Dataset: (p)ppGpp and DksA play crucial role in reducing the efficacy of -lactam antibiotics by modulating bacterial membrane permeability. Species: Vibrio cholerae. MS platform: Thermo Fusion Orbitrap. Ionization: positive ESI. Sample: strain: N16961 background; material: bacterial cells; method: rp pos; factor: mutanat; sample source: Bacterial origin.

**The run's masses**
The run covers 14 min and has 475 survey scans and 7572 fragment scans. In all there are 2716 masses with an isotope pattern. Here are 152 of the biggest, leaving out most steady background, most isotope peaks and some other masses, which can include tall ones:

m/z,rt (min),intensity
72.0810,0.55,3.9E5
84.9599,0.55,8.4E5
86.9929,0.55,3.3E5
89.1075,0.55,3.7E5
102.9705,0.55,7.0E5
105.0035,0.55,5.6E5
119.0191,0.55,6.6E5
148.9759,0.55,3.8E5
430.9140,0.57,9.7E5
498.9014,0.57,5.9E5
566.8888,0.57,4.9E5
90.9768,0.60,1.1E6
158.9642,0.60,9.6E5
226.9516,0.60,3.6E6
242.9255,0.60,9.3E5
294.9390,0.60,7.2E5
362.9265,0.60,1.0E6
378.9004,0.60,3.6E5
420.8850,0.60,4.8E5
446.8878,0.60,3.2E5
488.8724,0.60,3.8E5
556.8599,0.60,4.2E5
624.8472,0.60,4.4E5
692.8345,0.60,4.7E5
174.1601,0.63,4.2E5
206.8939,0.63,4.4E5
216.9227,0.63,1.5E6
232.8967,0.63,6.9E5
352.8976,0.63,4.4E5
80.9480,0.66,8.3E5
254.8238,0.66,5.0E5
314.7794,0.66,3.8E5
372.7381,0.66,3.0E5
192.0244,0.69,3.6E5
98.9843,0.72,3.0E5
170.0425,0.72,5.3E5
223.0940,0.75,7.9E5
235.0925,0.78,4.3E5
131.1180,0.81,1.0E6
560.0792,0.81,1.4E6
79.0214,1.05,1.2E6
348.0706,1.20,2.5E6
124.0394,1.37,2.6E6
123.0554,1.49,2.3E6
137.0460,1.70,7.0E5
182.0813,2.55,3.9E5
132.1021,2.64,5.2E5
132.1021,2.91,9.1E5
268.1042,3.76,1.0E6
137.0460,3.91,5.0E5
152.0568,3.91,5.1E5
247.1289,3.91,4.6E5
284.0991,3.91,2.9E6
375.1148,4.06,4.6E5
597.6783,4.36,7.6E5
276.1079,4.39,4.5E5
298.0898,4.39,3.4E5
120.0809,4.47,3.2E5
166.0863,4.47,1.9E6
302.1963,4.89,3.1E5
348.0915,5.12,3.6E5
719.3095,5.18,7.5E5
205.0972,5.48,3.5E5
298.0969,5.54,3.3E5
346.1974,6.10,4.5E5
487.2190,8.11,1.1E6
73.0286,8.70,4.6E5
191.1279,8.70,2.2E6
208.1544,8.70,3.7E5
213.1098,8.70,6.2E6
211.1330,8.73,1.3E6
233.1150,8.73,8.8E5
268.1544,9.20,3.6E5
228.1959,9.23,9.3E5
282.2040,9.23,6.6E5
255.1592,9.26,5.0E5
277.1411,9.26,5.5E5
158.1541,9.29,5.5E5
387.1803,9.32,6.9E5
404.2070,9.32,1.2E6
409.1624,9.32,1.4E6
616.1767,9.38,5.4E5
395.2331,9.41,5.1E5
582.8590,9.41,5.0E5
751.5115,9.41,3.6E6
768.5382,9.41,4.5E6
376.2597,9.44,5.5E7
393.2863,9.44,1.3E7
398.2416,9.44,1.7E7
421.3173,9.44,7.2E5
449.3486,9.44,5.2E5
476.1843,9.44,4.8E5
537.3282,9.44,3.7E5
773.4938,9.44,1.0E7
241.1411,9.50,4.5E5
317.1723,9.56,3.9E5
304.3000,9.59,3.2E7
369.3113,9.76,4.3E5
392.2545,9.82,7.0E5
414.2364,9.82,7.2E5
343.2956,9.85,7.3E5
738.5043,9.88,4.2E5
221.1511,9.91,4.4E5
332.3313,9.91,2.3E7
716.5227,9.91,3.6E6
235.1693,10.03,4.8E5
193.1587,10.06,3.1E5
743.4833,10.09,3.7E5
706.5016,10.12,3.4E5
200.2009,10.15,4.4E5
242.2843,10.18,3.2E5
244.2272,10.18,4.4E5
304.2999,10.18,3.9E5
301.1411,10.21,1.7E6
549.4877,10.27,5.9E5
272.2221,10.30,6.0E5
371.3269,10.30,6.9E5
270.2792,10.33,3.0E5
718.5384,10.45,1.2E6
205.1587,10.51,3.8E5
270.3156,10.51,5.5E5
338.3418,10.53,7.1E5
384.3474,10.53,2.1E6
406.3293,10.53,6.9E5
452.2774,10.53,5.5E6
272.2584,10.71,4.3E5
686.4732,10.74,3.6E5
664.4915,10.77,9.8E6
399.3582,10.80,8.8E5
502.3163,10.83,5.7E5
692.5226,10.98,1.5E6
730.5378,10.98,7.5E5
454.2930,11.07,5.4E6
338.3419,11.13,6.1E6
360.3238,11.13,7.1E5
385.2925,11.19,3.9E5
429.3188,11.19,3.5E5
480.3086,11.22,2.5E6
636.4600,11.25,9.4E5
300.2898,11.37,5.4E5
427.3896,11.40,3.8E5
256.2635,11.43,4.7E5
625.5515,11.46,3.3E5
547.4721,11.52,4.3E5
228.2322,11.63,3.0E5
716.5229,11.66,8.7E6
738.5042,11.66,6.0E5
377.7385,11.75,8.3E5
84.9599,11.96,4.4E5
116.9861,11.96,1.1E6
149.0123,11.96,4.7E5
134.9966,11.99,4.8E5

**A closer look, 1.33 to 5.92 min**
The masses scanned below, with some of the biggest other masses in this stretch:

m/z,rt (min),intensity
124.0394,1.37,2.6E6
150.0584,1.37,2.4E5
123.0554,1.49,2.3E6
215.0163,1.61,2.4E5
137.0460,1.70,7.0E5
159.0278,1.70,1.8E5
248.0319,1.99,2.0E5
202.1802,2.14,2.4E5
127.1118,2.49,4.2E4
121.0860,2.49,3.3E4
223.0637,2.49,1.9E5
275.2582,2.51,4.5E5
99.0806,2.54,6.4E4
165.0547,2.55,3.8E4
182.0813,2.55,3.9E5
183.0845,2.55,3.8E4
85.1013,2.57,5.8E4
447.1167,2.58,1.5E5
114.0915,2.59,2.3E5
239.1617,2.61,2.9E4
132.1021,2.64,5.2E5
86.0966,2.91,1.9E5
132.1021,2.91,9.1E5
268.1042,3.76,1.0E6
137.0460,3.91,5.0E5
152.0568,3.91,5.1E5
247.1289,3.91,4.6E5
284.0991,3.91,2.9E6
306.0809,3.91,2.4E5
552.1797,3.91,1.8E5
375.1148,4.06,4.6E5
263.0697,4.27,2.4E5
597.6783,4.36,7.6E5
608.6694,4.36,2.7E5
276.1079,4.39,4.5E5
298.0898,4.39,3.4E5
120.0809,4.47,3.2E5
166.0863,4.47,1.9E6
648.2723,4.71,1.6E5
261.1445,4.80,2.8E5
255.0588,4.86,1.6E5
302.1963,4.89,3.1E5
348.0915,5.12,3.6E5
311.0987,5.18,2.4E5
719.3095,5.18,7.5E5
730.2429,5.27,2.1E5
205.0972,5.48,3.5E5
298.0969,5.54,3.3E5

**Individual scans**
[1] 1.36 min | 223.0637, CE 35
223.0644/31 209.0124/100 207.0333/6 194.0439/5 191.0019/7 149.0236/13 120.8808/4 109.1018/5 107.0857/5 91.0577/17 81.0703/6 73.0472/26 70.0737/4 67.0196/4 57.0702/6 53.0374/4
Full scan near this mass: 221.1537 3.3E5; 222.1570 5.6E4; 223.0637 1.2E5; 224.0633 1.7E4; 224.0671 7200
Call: Likely metal adduct ion. Confidence 0.55.

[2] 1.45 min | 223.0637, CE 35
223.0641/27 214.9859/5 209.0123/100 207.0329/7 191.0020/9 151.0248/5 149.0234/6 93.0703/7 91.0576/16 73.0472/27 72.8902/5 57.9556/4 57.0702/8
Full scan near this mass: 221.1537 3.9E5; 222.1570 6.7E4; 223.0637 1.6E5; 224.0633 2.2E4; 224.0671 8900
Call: Likely metal adduct ion. Confidence 0.55.

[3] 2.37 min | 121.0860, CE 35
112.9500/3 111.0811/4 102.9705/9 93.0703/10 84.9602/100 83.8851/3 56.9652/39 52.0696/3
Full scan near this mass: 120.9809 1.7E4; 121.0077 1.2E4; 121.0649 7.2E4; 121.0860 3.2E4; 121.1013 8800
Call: Best ion formula, uncertain: C5H13O3+. Another ion of the same compound would help confirm this. Some main peaks are unassigned, so the spectrum may be mixed. The spectrum may be mixed.

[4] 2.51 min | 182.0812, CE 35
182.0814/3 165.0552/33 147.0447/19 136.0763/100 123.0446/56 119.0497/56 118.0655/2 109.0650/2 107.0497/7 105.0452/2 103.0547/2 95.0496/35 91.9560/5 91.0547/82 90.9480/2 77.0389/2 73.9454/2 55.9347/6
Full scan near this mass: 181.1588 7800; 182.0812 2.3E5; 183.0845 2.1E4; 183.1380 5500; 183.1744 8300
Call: C9H11NO3, seen as [M+H]+. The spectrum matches Tyrosine, NC(Cc1ccc(O)cc1)C(=O)O (MSI level 2).
Annotated peaks:
- m/z 77.0389 C6H5+ phenyl
- m/z 91.0547 C7H7+ benzyl/tropylium
- m/z 95.0496 C6H7O+ loss of C3H5NO2
- m/z 103.0547 C8H7+ loss of CH5NO3
- m/z 107.0497 C7H7O+ hydroxybenzyl
- m/z 109.0650 C7H9O+ loss of C2H3NO2
- m/z 118.0655 C8H8N+ loss of CH2O2 + H2O
- m/z 119.0497 C8H7O+ loss of CH5NO2
- m/z 123.0446 C7H7O2+ loss of C2H5NO
- m/z 136.0763 C8H10NO+ tyrosine immonium
- m/z 147.0447 C9H7O2+ loss of H2O + NH3
- m/z 165.0552 C9H9O3+ loss of NH3
- m/z 182.0814 C9H12NO3+ (precursor)

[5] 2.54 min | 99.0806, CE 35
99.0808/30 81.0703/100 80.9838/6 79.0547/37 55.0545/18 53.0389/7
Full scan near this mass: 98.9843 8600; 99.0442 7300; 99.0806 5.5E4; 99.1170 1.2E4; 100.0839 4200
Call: Likely formula C6H10O ([M+H]+, ion C6H11O+). Confidence 0.78.
Annotated peaks:
- m/z 53.0389 C4H5+ loss of C2H6O
- m/z 55.0545 C4H7+ loss of C2H4O
- m/z 81.0703 C6H9+ loss of H2O
- m/z 99.0808 C6H11O+ (precursor)
Structure candidates for C6H10O [M+H]+, most likely first:
- Cyclohexanone, O=C1CCCCC1, p=0.21
- 3-methylcyclopentanone, CC1CCC(=O)C1, p=0.08
- 4-hexen-3-one, CC=CC(=O)CC, p=0.07
- none of these, p=0.64

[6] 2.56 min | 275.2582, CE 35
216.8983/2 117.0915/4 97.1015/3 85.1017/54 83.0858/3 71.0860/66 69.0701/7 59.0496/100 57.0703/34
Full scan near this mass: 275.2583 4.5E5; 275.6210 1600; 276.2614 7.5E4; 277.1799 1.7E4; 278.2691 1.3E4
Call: Likely formula C16H34O3 ([M+H]+, ion C16H35O3+). Confidence 0.99.
Annotated peaks:
- m/z 57.0703 C4H9+
- m/z 59.0496 C3H7O+
- m/z 69.0701 C5H9+
- m/z 71.0860 C5H11+
- m/z 85.1017 C6H13+
Structure candidates for C16H34O3 [M+H]+, most likely first:
- 1-(1-decoxypropan-2-yloxy)propan-2-ol, CCCCCCCCCCOCC(C)OCC(C)O, p=0.11
- CC(C)CCCC(C)CCOCC(C)OCC(C)O (in silico), p=0.08
- none of these, p=0.81

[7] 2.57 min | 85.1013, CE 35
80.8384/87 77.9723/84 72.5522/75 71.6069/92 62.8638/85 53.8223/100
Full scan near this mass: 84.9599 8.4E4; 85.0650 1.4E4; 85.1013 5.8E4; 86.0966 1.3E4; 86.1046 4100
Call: Best ion formula, uncertain: C6H13+. This scan alone may not settle the call. Some main peaks are unassigned, so the spectrum may be mixed. The spectrum may be mixed.

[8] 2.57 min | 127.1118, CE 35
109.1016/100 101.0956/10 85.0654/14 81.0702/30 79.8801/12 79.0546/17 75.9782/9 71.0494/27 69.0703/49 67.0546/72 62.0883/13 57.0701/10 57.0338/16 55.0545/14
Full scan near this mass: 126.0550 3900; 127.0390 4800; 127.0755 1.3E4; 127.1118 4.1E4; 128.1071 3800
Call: Likely formula C8H14O ([M+H]+, ion C8H15O+). Confidence 0.92.
Annotated peaks:
- m/z 55.0545 C4H7+ loss of C4H8O
- m/z 57.0338 C3H5O+ loss of C5H10
- m/z 57.0701 C4H9+ loss of C4H6O
- m/z 67.0546 C5H7+ loss of C3H8O
- m/z 69.0703 C5H9+ loss of C3H6O
- m/z 71.0494 C4H7O+ loss of C4H8
- m/z 79.0546 C6H7+
- m/z 81.0702 C6H9+ loss of C2H6O
- m/z 85.0654 C5H9O+ loss of C3H6
- m/z 101.0956 C6H13O+ loss of C2H2
- m/z 109.1016 C8H13+ loss of H2O

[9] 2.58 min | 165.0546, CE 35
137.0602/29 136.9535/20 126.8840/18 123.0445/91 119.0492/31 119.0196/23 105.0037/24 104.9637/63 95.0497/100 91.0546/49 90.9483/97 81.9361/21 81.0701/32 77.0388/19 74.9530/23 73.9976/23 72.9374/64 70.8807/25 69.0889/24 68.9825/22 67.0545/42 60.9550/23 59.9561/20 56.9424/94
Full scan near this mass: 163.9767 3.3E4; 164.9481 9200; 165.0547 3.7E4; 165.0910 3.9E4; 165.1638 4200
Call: Elutes with scan 4, and together they fit one molecule, C9H11NO3, as [M+H]+ there and [M+H-NH3]+ here. The ion is then C9H9O3+.

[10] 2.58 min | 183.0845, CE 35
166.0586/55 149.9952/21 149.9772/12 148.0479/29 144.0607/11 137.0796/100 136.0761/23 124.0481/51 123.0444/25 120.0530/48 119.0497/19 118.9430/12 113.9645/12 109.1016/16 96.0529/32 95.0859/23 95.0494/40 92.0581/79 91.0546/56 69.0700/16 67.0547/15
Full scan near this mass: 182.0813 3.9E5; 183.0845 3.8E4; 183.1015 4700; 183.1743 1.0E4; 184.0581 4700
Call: The ion is C9H12NO3+. What was isolated is the M+1 isotope of that ion.

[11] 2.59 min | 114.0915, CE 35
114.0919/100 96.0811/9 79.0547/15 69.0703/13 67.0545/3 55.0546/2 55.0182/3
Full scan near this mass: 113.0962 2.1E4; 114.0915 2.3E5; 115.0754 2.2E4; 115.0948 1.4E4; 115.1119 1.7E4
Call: The ion is C6H12NO+. Confidence 1.00.
Annotated peaks:
- m/z 55.0182 C3H3O+ loss of C3H9N
- m/z 55.0546 C4H7+ loss of C2H5NO
- m/z 67.0545 C5H7+ loss of CH5NO
- m/z 69.0703 C5H9+ loss of CH3NO
- m/z 79.0547 C6H7+ loss of H2O + NH3
- m/z 96.0811 C6H10N+ loss of H2O
- m/z 114.0919 C6H12NO+ (precursor)

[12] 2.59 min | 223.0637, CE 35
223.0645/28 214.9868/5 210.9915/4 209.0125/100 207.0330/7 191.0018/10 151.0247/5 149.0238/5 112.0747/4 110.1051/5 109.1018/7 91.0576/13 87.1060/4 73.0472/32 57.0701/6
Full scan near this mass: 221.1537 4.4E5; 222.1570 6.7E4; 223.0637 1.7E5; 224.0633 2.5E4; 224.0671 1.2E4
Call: Likely metal adduct ion. Confidence 0.55.

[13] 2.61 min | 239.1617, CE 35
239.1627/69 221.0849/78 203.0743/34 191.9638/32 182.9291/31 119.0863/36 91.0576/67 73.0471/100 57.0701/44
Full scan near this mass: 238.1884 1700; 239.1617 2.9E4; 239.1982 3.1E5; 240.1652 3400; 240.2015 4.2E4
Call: Likely siloxane background ion. Confidence 0.95. The spectrum may be mixed.

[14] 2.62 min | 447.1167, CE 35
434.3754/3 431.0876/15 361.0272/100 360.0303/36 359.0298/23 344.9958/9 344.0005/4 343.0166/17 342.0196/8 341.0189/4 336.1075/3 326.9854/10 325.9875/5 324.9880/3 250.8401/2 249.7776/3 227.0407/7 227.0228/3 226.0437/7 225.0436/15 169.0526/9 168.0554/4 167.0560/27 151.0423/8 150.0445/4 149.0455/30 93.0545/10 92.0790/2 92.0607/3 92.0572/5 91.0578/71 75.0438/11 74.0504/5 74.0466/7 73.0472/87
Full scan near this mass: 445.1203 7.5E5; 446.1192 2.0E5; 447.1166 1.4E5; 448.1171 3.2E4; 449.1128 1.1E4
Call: By mass alone: 149.0455 C5H9O5+, 93.0545 C3H9O3+. No formula scored well. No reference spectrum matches.

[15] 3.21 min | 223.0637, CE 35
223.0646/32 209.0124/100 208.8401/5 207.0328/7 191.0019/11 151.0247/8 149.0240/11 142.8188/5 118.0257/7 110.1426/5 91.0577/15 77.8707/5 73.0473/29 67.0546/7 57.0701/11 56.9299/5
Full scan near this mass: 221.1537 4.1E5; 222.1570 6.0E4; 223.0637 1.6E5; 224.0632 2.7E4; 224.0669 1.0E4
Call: Likely metal adduct ion. Confidence 0.55.

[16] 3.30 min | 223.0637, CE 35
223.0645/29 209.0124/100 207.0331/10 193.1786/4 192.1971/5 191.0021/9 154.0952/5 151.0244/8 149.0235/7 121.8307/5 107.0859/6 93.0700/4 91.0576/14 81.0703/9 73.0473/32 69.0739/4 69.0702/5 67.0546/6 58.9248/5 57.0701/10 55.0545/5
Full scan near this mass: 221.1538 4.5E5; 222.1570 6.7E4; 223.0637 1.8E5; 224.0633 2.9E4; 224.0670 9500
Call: By mass alone: 107.0859 C8H11+, 81.0703 C6H9+, 67.0546 C5H7+, 57.0701 C4H9+. No formula scored well. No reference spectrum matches.

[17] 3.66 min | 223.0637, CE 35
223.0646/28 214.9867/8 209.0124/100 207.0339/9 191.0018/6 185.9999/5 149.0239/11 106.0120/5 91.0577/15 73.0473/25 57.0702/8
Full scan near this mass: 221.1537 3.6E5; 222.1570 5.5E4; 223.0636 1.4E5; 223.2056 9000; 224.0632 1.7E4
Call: Likely metal adduct ion. Confidence 0.55.

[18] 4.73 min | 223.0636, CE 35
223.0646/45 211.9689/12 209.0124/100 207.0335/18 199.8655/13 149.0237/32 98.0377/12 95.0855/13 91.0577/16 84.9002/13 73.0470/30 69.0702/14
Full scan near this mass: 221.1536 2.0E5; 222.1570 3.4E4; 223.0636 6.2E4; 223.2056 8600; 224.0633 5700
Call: Likely metal adduct ion. Confidence 0.55.

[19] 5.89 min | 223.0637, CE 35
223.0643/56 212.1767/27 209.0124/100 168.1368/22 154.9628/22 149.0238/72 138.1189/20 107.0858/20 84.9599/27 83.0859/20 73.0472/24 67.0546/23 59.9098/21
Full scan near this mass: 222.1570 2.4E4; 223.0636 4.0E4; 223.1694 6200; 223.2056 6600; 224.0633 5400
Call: By mass alone: 107.0858 C8H11+, 83.0859 C6H11+, 67.0546 C5H7+. No formula scored well. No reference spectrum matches.

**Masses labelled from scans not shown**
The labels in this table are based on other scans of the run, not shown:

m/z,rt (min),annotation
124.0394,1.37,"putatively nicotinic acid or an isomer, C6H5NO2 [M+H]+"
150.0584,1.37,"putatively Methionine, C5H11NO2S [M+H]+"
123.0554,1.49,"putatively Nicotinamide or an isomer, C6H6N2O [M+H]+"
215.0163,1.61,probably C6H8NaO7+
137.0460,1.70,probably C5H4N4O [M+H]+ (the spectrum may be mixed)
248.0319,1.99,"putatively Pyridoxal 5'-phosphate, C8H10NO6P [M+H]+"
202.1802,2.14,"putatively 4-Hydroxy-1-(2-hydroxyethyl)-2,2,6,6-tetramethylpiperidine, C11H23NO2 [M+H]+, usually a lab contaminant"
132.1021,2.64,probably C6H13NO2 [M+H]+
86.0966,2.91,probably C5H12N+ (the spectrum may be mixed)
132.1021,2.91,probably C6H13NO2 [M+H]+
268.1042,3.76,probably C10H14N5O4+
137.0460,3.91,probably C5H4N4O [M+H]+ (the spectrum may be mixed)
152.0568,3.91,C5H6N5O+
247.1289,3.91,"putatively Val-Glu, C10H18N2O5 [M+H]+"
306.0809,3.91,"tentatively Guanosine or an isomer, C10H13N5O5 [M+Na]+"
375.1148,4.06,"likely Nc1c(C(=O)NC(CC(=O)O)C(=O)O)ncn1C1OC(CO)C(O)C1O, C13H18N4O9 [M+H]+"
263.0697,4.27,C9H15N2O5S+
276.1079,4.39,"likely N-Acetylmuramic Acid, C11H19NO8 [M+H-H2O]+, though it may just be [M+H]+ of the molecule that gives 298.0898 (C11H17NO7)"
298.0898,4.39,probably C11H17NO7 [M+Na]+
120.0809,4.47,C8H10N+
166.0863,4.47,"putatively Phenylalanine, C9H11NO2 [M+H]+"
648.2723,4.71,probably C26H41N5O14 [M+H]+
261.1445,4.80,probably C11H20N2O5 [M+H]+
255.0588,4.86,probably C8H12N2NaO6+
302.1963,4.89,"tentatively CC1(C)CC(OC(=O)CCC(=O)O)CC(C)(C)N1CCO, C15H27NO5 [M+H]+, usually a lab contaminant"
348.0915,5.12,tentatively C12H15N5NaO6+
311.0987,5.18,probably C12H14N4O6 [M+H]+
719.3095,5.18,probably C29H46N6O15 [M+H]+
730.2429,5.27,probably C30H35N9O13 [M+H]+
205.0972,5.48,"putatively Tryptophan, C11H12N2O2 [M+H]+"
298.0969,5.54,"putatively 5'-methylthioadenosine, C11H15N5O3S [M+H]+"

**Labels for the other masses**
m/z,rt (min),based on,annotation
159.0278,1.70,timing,probably [M+Na]+ of the molecule that gives 137.0460 (C5H4N4O)
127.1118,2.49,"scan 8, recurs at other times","probably C8H14O [M+H]+ (perhaps background, or a peak's tail)"
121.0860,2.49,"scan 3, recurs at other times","tentatively C5H13O3+ (the spectrum may be mixed) (perhaps background, or a peak's tail)"
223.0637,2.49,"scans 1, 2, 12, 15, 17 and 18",probably a metal adduct ion
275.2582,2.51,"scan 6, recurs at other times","probably C16H34O3 [M+H]+ (perhaps background, or a peak's tail)"
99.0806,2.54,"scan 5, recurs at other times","probably C6H10O [M+H]+ (perhaps background, or a peak's tail)"
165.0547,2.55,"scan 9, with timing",probably [M+H-NH3]+ of the molecule that gives 182.0813 (putatively Tyrosine)
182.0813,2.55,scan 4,"putatively Tyrosine, C9H11NO3 [M+H]+"
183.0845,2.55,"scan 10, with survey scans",probably an isotope peak of 182.0813
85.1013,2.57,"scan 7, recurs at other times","tentatively C6H13+ (the spectrum may be mixed) (perhaps background, or a peak's tail)"
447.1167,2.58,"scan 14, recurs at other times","unlabelled (perhaps background, or a peak's tail)"
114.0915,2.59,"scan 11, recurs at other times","C6H12NO+ (perhaps background, or a peak's tail)"
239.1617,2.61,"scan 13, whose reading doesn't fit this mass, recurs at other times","unlabelled (perhaps background, or a peak's tail)"
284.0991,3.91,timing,probably [M+H]+ of the molecule that gives 306.0809 (tentatively Guanosine or an isomer)
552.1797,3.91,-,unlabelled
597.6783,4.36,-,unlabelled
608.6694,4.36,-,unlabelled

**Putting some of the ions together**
- At 1.70 min, 2 masses probably come from one molecule, C5H4N4O: 137.0460 [M+H]+ and 159.0278 [M+Na]+.
- At 2.55 min, 2 masses probably come from one molecule, putatively Tyrosine (C9H11NO3): 182.0813 [M+H]+ and 165.0547 [M+H-NH3]+.
- At 3.91 min, 2 masses probably come from one molecule, tentatively Guanosine or an isomer (C10H13N5O5): 306.0809 [M+Na]+ and 284.0991 [M+H]+.